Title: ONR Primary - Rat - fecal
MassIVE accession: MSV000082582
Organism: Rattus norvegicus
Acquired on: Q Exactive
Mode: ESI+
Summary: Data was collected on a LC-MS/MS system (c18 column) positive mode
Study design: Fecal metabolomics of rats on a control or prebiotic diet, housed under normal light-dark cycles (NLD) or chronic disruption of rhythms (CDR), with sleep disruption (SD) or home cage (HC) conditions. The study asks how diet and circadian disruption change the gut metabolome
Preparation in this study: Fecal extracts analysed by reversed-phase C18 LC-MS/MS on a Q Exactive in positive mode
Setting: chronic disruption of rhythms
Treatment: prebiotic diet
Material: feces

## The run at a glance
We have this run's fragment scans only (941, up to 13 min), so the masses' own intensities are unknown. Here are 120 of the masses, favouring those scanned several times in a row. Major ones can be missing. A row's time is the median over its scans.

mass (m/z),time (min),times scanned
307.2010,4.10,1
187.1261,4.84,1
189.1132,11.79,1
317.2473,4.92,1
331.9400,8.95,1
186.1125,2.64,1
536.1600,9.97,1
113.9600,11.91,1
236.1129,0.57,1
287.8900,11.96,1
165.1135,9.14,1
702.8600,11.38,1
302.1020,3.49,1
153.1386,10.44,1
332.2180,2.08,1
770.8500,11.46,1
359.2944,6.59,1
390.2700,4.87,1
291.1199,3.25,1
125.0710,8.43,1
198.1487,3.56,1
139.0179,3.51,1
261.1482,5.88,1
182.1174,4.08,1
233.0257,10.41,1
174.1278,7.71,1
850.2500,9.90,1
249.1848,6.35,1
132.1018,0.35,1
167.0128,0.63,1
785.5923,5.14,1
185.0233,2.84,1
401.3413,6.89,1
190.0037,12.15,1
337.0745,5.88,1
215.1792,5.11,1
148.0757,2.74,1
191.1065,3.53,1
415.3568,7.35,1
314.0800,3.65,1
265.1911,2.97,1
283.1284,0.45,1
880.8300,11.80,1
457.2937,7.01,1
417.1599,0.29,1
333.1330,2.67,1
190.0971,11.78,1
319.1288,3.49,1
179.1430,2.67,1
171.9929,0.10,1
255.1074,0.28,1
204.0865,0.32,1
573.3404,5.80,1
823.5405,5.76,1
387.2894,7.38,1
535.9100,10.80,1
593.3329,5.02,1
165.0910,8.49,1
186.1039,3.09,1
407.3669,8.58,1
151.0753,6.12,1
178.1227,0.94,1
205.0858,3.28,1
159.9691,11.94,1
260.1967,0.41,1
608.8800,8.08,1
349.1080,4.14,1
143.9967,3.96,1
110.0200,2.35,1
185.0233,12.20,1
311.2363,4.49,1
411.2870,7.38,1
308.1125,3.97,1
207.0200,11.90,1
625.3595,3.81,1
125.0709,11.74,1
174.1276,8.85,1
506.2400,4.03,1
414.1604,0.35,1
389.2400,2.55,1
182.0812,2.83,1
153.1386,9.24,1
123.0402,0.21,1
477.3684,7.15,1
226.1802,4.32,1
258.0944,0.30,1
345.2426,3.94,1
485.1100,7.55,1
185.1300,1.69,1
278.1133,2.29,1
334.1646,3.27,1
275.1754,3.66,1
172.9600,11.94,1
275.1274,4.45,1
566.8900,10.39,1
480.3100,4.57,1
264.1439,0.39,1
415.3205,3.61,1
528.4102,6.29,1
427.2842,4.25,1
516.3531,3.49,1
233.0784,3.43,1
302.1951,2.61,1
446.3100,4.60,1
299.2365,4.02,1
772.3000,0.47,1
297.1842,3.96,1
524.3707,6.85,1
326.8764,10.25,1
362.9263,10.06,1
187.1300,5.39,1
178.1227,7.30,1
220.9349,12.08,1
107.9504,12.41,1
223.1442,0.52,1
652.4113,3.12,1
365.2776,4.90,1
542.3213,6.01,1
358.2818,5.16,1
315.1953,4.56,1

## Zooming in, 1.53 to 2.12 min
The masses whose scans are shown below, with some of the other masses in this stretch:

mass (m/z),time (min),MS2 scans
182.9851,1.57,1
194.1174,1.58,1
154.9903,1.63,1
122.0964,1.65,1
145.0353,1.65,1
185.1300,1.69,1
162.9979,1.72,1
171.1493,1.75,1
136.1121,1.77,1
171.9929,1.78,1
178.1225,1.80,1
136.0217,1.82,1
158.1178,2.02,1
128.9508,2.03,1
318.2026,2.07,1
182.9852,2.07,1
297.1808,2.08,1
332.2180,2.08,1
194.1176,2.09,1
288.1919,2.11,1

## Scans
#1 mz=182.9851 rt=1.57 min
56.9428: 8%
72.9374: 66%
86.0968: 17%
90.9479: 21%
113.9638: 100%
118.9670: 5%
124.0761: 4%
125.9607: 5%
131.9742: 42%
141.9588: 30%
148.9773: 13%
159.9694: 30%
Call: Likely inorganic or metal-containing ion.

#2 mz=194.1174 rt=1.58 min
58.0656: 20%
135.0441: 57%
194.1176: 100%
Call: Tentatively (4-carboxyphenyl)methyl-trimethylazanium, C[N+](C)(C)Cc1ccc(C(=O)O)cc1 or a related isomer (C11H16NO2, [M]+).
Peak formulas, by exact mass: 58.0656 C3H8N+; 135.0441 C8H7O2+ (C3H9N lost); 194.1176 precursor
Structure candidates for C11H16NO2 [M]+, most likely first: (4-carboxyphenyl)methyl-trimethylazanium, C[N+](C)(C)Cc1ccc(C(=O)O)cc1: 48%; (3-carboxyphenyl)methyl-trimethylazanium, C[N+](C)(C)Cc1cccc(C(=O)O)c1: 6%; none of these: 46%

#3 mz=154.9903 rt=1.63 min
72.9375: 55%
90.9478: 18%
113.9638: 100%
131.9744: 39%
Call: Likely inorganic or metal-containing ion.

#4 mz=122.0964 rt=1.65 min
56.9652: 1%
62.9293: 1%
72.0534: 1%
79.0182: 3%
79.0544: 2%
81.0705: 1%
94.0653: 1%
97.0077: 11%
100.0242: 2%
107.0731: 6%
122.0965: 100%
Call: Ion C8H12N+, likely [M+H]+ of C8H11N; structure open.

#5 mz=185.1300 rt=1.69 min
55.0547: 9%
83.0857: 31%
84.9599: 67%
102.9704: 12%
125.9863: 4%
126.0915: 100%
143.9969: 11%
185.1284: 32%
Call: Fragments with one fitting formula: 126.0915 C7H12NO+, 83.0857 C6H11+, 55.0547 C4H7+. Formula: undetermined. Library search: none.

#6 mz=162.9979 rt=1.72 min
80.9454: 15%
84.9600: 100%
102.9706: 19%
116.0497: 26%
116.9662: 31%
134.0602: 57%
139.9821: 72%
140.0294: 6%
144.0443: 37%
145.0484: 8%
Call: Likely inorganic or metal-containing ion.

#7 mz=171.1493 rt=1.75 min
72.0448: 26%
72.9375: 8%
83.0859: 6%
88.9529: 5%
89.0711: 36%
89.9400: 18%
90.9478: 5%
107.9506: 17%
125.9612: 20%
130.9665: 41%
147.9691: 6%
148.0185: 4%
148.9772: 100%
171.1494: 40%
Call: Best ion formula, uncertain: C9H19N2O+. Some main peaks are unassigned, so the spectrum may be mixed.

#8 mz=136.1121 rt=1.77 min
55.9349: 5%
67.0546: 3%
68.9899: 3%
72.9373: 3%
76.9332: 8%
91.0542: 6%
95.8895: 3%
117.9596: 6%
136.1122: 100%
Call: Composition C9H14N+; not identified further.

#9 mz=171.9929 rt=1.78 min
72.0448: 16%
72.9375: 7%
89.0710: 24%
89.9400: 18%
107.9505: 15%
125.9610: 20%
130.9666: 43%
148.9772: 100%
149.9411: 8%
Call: Likely inorganic or metal-containing ion.

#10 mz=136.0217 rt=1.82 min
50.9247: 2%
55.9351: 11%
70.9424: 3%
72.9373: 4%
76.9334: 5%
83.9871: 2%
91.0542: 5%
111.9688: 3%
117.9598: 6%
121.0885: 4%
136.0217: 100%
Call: Likely inorganic or metal-containing ion.

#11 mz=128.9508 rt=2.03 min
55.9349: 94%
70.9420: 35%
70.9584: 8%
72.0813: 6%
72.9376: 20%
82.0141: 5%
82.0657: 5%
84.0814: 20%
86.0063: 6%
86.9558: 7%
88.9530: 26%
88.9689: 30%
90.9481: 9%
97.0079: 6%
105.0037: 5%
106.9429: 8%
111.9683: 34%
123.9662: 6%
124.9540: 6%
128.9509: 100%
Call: Likely inorganic or metal-containing ion.

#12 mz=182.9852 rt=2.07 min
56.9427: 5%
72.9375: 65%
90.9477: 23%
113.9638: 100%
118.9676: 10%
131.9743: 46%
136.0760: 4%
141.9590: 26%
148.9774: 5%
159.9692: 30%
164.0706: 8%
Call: Likely inorganic or metal-containing ion.

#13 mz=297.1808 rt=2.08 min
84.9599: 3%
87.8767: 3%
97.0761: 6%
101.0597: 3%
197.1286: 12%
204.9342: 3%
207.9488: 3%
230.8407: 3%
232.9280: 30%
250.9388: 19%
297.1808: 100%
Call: Likely inorganic or metal-containing ion.

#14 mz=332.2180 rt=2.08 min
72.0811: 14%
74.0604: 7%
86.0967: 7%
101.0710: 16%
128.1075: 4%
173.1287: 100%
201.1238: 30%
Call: Ion C15H30N3O5+, likely [M+H]+ of C15H29N3O5; structure open. Class: Carboxylic acids and derivatives.
Peak formulas, by exact mass: 72.0811 C4H10N+; 74.0604 C3H8NO+; 86.0967 C5H12N+; 101.0710 C4H9N2O+; 128.1075 C7H14NO+; 173.1287 C8H17N2O2+; 201.1238 C9H17N2O3+
Structure candidates for C15H29N3O5 [M+H]+, most likely first: Thr-Val-Leu, CC(C)CC(NC(=O)C(NC(=O)C(N)C(C)O)C(C)C)C(=O)O: 21%; Thr-Val-Ile, CCC(C)C(NC(=O)C(NC(=O)C(N)C(C)O)C(C)C)C(=O)O: 9%; none of these: 70%

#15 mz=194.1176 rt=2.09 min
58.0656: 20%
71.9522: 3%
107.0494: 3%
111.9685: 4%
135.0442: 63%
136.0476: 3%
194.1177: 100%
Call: Tentatively (4-carboxyphenyl)methyl-trimethylazanium, C[N+](C)(C)Cc1ccc(C(=O)O)cc1 or a related isomer (C11H16NO2, [M]+).
Peak formulas, by exact mass: 58.0656 C3H8N+; 107.0494 C7H7O+ (C4H9NO lost); 135.0442 C8H7O2+ (C3H9N lost); 194.1177 precursor
Structure candidates for C11H16NO2 [M]+, most likely first: (4-carboxyphenyl)methyl-trimethylazanium, C[N+](C)(C)Cc1ccc(C(=O)O)cc1: 24%; (3-carboxyphenyl)methyl-trimethylazanium, C[N+](C)(C)Cc1cccc(C(=O)O)c1: 6%; none of these: 70%

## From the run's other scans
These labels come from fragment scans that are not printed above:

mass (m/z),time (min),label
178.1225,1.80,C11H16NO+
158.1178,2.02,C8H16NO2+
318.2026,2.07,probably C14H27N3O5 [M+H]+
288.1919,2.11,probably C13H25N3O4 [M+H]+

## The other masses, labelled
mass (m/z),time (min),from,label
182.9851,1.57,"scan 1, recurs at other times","probably an inorganic or metal-containing ion (perhaps background, or a peak's tail)"
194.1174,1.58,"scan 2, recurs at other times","tentatively (4-carboxyphenyl)methyl-trimethylazanium or an isomer, C11H16NO2 [M]+, usually a lab contaminant (perhaps background, or a peak's tail)"
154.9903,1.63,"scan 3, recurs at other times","probably an inorganic or metal-containing ion (perhaps background, or a peak's tail)"
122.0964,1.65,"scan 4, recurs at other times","probably C8H11N [M+H]+ (perhaps background, or a peak's tail)"
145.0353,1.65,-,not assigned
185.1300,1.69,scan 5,not assigned
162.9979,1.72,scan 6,probably an inorganic or metal-containing ion
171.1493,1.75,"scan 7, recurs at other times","tentatively C9H19N2O+ (the spectrum may be mixed) (perhaps background, or a peak's tail)"
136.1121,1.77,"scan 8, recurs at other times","probably C9H14N+ (perhaps background, or a peak's tail)"
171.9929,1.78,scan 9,probably an inorganic or metal-containing ion
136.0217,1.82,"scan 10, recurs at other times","probably an inorganic or metal-containing ion (perhaps background, or a peak's tail)"
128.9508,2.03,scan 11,probably an inorganic or metal-containing ion
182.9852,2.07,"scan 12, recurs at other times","probably an inorganic or metal-containing ion (perhaps background, or a peak's tail)"
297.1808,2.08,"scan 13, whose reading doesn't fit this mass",not assigned
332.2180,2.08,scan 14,probably C15H29N3O5 [M+H]+
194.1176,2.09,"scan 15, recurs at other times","tentatively (4-carboxyphenyl)methyl-trimethylazanium or an isomer, C11H16NO2 [M]+, usually a lab contaminant (perhaps background, or a peak's tail)"